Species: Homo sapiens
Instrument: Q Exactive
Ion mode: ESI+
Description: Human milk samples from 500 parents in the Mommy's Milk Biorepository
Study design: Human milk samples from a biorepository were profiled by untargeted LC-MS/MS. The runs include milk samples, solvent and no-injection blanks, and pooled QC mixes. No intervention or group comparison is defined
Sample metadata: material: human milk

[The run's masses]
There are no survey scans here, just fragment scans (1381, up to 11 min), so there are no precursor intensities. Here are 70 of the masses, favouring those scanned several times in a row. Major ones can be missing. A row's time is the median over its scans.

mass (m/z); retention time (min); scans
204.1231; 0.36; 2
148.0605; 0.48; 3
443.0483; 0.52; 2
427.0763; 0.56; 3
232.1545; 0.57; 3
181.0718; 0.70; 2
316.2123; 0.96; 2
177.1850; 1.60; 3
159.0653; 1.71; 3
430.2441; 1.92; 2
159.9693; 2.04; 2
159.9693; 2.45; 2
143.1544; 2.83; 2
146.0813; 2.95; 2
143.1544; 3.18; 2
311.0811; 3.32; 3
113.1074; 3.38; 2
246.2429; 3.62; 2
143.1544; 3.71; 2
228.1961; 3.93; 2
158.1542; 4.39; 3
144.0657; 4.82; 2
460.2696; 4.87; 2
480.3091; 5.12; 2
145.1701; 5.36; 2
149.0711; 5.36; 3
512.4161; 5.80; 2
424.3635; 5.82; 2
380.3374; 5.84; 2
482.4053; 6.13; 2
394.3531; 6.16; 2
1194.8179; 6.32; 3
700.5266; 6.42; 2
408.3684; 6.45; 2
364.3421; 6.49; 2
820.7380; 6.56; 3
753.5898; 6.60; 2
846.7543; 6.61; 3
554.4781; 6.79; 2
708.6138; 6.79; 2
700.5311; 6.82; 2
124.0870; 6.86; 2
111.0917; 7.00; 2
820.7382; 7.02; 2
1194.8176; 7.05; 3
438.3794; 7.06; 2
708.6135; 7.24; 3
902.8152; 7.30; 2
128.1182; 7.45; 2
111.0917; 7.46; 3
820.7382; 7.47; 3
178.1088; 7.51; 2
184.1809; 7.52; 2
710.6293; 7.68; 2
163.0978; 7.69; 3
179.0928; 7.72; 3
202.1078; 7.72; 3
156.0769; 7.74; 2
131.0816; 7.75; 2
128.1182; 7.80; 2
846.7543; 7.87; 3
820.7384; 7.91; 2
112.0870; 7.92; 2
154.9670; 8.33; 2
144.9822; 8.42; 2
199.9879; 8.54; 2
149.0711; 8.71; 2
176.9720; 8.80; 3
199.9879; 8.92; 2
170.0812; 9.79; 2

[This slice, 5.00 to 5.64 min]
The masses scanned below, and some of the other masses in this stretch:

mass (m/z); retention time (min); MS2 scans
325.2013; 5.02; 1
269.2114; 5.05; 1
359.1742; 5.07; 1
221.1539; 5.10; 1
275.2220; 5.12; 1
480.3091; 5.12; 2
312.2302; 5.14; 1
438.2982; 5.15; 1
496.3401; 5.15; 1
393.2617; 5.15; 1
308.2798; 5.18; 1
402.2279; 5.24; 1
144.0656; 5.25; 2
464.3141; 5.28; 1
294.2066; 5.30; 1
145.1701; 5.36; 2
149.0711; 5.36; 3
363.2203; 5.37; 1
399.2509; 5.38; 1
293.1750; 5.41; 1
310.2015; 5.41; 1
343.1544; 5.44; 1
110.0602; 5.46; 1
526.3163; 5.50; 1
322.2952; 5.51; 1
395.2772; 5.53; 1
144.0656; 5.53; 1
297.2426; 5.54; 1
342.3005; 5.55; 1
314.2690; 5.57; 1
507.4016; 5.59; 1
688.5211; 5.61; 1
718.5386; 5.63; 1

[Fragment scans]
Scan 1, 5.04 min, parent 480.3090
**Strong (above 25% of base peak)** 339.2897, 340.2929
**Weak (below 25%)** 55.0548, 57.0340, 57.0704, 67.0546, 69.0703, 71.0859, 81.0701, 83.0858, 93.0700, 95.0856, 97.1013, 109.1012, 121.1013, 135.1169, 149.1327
LPE 18:1, C23H46NO7P, [M+H]+; lysophosphatidylethanolamine by its class-specific fragments.
Peaks:
  339.2897: C21H39O3+
  149.1327: C11H17+
  135.1169: C10H15+
  121.1013: C9H13+
  109.1012: C8H13+
  97.1013: C7H13+
  95.0856: C7H11+
  93.0700: C7H9+
  83.0858: C6H11+
  81.0701: C6H9+
  69.0703: C5H9+
  67.0546: C5H7+
  57.0704: C4H9+
  57.0340: C3H5O+
  55.0548: C4H7+

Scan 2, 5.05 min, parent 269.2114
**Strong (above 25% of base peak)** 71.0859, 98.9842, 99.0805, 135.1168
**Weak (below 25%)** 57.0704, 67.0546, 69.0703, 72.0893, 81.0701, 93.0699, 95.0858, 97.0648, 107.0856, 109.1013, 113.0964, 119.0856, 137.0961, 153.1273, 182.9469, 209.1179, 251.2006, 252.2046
The ion is C16H29O3+.
Peaks:
  251.2006: C16H27O2+ loss of H2O
  153.1273: C10H17O+
  137.0961: C9H13O+
  135.1168: C10H15+
  119.0856: C9H11+
  113.0964: C7H13O+
  109.1013: C8H13+
  107.0856: C8H11+
  99.0805: C6H11O+
  97.0648: C6H9O+
  95.0858: C7H11+
  93.0699: C7H9+
  81.0701: C6H9+
  71.0859: C5H11+
  69.0703: C5H9+
  67.0546: C5H7+
  57.0704: C4H9+

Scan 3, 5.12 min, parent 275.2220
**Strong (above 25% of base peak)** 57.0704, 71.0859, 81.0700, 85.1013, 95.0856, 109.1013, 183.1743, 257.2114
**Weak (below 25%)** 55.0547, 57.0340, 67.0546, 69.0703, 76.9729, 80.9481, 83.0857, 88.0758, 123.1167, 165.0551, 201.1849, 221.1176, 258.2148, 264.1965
[M+H]+ of MG 12:0, C15H30O4.
Peaks:
  257.2114: C15H29O3+ loss of H2O
  201.1849: C12H25O2+ loss of C3H6O2
  183.1743: C12H23O+ loss of C3H8O3
  123.1167: C9H15+
  109.1013: C8H13+
  95.0856: C7H11+
  85.1013: C6H13+
  83.0857: C6H11+
  81.0700: C6H9+
  71.0859: C5H11+
  69.0703: C5H9+
  67.0546: C5H7+
  57.0704: C4H9+
  57.0340: C3H5O+
  55.0547: C4H7+

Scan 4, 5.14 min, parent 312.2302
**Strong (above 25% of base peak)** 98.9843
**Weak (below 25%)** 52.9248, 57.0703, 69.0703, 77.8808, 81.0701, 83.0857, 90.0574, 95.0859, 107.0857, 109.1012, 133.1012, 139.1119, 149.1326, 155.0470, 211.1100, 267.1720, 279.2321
The ion is C16H35KNO2+. This ion alone may not settle the call.
Peaks:
  267.1720: C14H28KO2+ loss of C2H7N
  211.1100: C10H20KO2+
  155.0470: C6H12KO2+
  149.1326: C11H17+
  139.1119: C9H15O+
  109.1012: C8H13+
  107.0857: C8H11+
  98.9843: C2H4KO2+
  83.0857: C6H11+
  81.0701: C6H9+
  69.0703: C5H9+
  57.0703: C4H9+

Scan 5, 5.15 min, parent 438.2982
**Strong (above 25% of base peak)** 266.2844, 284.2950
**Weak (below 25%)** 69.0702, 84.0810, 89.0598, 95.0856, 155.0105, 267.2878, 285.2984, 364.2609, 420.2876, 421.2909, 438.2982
[M+H]+ of LPE O-16:1, C21H44NO6P; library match, given at the level the spectrum supports.
Peaks:
  438.2982: precursor
  420.2876: C21H43NO5P+ loss of H2O
  364.2609: C18H39NO4P+ loss of C3H6O2
  284.2950: C18H38NO+
  266.2844: C18H36N+
  155.0105: C3H8O5P+
  95.0856: C7H11+
  84.0810: C5H10N+

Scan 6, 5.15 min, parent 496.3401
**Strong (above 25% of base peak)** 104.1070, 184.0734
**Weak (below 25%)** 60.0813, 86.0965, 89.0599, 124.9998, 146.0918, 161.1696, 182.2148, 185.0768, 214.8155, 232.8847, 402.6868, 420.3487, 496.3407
Level 3: LPC 16:0 | C24H50NO7P | [M+H]+.
Peaks:
  496.3407: precursor
  184.0734: C5H15NO4P+
  124.9998: C2H6O4P+
  104.1070: C5H14NO+
  86.0965: C5H12N+
  60.0813: C3H10N+

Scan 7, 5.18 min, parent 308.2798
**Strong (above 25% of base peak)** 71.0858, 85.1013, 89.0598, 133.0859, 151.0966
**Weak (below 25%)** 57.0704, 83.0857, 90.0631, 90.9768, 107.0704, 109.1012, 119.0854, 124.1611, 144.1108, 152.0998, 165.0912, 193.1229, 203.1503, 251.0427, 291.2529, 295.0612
Likely formula C16H34O4 ([M+NH4]+, ion C16H38NO4+).
Peaks:
  291.2529: C16H35O4+ loss of NH3
  151.0966: C6H15O4+
  109.1012: C8H13+
  85.1013: C6H13+
  71.0858: C5H11+
  57.0704: C4H9+
Ranked candidates for C16H34O4 [M+NH4]+:
  2-[2-(2-decoxyethoxy)ethoxy]ethanol, CCCCCCCCCCOCCOCCOCCO: 0.49
  2-[2-[2-(8-methylnonoxy)ethoxy]ethoxy]ethanol, CC(C)CCCCCCCOCCOCCOCCO: 0.14
  2-[2-[2-(3-methylnonoxy)ethoxy]ethoxy]ethanol, CCCCCCC(C)CCOCCOCCOCCO: 0.06
  2-[2-[2-(7-methylnonoxy)ethoxy]ethoxy]ethanol, CCC(C)CCCCCCOCCOCCOCCO: 0.04
  other: 0.27

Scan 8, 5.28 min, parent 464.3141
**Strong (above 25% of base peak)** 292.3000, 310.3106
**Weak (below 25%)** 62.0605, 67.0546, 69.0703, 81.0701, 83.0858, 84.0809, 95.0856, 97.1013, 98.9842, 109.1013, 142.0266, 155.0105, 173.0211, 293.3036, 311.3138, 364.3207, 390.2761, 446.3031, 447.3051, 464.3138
Likely formula C23H46NO6P ([M+H]+, ion C23H47NO6P+).
Peaks:
  464.3138: precursor
  446.3031: C23H45NO5P+ loss of H2O
  390.2761: C20H41NO4P+ loss of C3H6O2
  364.3207: C23H42NO2+
  310.3106: C20H40NO+
  292.3000: C20H38N+
  173.0211: C3H10O6P+
  155.0105: C3H8O5P+
  142.0266: C2H9NO4P+
  109.1013: C8H13+
  98.9842: H4O4P+
  97.1013: C7H13+
  95.0856: C7H11+
  84.0809: C5H10N+
  83.0858: C6H11+
  81.0701: C6H9+
  69.0703: C5H9+
  67.0546: C5H7+
  62.0605: C2H8NO+
Ranked candidates for C23H46NO6P [M+H]+:
  CCCCCC=CCC=CCCCCCCCCNCCOP(=O)(O)OCC(O)CO (in silico): 0.13
  other: 0.87

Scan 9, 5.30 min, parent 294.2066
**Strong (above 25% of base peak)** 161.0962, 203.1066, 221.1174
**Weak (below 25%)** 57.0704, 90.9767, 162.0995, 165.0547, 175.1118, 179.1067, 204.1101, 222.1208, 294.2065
The ion is C17H28NO3+. Class: Benzene and substituted derivatives.
Peaks:
  294.2065: precursor
  221.1174: C13H17O3+ loss of C4H11N
  179.1067: C11H15O2+
  175.1118: C12H15O+
  165.0547: C9H9O3+
  161.0962: C11H13O+
  57.0704: C4H9+

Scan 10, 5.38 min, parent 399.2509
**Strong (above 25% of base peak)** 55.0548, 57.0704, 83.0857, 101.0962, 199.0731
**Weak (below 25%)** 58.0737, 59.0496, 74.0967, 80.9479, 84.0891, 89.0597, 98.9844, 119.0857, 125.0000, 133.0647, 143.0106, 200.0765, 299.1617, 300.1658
Tri(butoxyethyl)phosphate, CCCCOCCOP(=O)(OCCOCCCC)OCCOCCCC; C18H39O7P, [M+H]+. No standard was run.
Peaks:
  299.1617: C12H28O6P+ (*OP(=O)(OCCOCCCC)OCCOCCCC)
  199.0731: C6H16O5P+
  143.0106: C2H8O5P+
  125.0000: C2H6O4P+
  119.0857: C9H11+
  101.0962: C6H13O+ (*CCOCCCC)
  98.9844: H4O4P+
  83.0857: C6H11+
  59.0496: C3H7O+
  57.0704: C4H9+ (*CCCC)
  55.0548: C4H7+
Ranked candidates for C18H39O7P [M+H]+:
  Tri(butoxyethyl)phosphate, CCCCOCCOP(=O)(OCCOCCCC)OCCOCCCC: 0.96
  other: 0.04

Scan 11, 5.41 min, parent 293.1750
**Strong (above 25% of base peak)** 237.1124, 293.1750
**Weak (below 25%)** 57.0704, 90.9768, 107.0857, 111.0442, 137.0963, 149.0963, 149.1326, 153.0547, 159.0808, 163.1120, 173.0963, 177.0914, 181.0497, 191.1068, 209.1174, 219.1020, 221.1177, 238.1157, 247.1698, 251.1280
Likely formula C17H24O4 ([M+H]+, ion C17H25O4+).
Peaks:
  293.1750: precursor
  251.1280: C14H19O4+ loss of C3H6
  247.1698: C16H23O2+ loss of CH2O2
  237.1124: C13H17O4+ loss of C4H8
  221.1177: C13H17O3+ loss of C4H8O
  219.1020: C13H15O3+ loss of C4H10O
  209.1174: C12H17O3+ loss of C5H8O
  191.1068: C12H15O2+
  181.0497: C9H9O4+
  177.0914: C11H13O2+
  173.0963: C12H13O+
  163.1120: C11H15O+
  159.0808: C11H11O+
  153.0547: C8H9O3+
  149.1326: C11H17+
  149.0963: C10H13O+
  137.0963: C9H13O+
  111.0442: C6H7O2+
  107.0857: C8H11+
  57.0704: C4H9+

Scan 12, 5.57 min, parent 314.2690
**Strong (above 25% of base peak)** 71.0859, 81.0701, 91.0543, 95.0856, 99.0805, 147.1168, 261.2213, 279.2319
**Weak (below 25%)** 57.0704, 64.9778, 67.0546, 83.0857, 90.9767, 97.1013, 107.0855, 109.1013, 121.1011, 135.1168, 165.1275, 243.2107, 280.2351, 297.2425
Likely formula C18H32O3 ([M+NH4]+, ion C18H36NO3+). Class: Fatty Acyls.
Peaks:
  297.2425: C18H33O3+ loss of NH3
  279.2319: C18H31O2+ loss of H2O + NH3
  261.2213: C18H29O+ loss of 2 H2O + NH3
  243.2107: C18H27+
  165.1275: C11H17O+
  147.1168: C11H15+
  135.1168: C10H15+
  121.1011: C9H13+
  109.1013: C8H13+
  107.0855: C8H11+
  99.0805: C6H11O+
  97.1013: C7H13+
  95.0856: C7H11+
  91.0543: C7H7+
  83.0857: C6H11+
  81.0701: C6H9+
  71.0859: C5H11+
  67.0546: C5H7+
  57.0704: C4H9+

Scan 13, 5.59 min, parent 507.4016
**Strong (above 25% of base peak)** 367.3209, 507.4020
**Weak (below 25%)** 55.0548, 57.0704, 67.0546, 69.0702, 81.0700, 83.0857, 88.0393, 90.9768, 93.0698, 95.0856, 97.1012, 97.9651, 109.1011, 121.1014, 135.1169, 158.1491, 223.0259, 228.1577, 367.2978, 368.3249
Ion formula probably C29H56NaO5+.
Peaks:
  507.4020: precursor
  367.3209: C23H43O3+
  135.1169: C10H15+
  121.1014: C9H13+
  109.1011: C8H13+
  97.1012: C7H13+
  95.0856: C7H11+
  93.0698: C7H9+
  83.0857: C6H11+
  81.0700: C6H9+
  69.0702: C5H9+
  67.0546: C5H7+
  57.0704: C4H9+
  55.0548: C4H7+

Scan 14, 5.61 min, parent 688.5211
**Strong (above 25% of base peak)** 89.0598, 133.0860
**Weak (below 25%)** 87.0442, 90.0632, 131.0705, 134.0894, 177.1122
Likely formula C34H70O12 ([M+NH4]+, ion C34H74NO12+). Class: Organooxygen compounds.
Peaks:
  177.1122: C8H17O4+
  133.0860: C6H13O3+
  131.0705: C6H11O3+
  89.0598: C4H9O2+
  87.0442: C4H7O2+
Ranked candidates for C34H70O12 [M+NH4]+:
  CCCCCCCCCCCCOCCOCCOCCOCCOCCOCCOCCOCCOCCOCCOCCO: 0.36
  CCCCCCCCCCC(C)OCCOCCOCCOCCOCCOCCOCCOCCOCCOCCOCCO (in silico): 0.04
  other: 0.60

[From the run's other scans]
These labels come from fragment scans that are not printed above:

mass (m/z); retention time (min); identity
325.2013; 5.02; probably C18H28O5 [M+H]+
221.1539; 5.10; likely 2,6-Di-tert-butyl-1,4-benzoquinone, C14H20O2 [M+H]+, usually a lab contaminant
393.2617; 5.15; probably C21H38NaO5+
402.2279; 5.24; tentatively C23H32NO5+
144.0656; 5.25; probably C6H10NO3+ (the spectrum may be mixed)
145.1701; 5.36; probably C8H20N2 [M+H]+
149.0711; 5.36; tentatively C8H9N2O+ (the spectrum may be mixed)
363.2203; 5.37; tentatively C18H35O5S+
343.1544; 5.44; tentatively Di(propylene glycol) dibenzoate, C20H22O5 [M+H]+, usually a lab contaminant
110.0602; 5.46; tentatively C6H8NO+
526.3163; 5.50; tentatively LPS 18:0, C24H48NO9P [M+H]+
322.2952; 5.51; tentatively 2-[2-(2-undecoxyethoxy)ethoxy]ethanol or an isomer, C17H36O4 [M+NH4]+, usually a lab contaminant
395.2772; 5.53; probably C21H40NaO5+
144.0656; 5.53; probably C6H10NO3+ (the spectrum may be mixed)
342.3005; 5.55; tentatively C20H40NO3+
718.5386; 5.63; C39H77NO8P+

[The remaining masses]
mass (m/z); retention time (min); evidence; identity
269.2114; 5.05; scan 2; C16H29O3+
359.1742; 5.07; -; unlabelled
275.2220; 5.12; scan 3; MG 12:0, C15H30O4 [M+H]+
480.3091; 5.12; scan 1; LPE 18:1, C23H46NO7P [M+H]+
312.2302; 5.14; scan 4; probably C16H35KNO2+
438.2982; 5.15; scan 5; putatively LPE O-16:1, C21H44NO6P [M+H]+
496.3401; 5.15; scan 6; LPC 16:0, C24H50NO7P [M+H]+
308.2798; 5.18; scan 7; probably C16H34O4 [M+NH4]+
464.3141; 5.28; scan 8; probably C23H46NO6P [M+H]+
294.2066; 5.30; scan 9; C17H28NO3+
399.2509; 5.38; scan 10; Tri(butoxyethyl)phosphate, C18H39O7P [M+H]+, usually a lab contaminant
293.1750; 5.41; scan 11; probably C17H24O4 [M+H]+
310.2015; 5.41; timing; probably [M+NH4]+ of the molecule that gives 293.1750 (C17H24O4)
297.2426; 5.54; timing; probably [M+H]+ of the molecule that gives 314.2690 (C18H32O3)
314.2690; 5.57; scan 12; probably C18H32O3 [M+NH4]+
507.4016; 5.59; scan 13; tentatively C29H56NaO5+
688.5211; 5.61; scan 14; probably C34H70O12 [M+NH4]+, in a PEG-type series, so probably a contaminant

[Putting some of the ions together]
- At 5.41 min, 2 masses probably come from one molecule, C17H24O4: 293.1750 [M+H]+ and 310.2015 [M+NH4]+.
- At 5.57 min, 2 masses probably come from one molecule, C18H32O3: 314.2690 [M+NH4]+ and 297.2426 [M+H]+.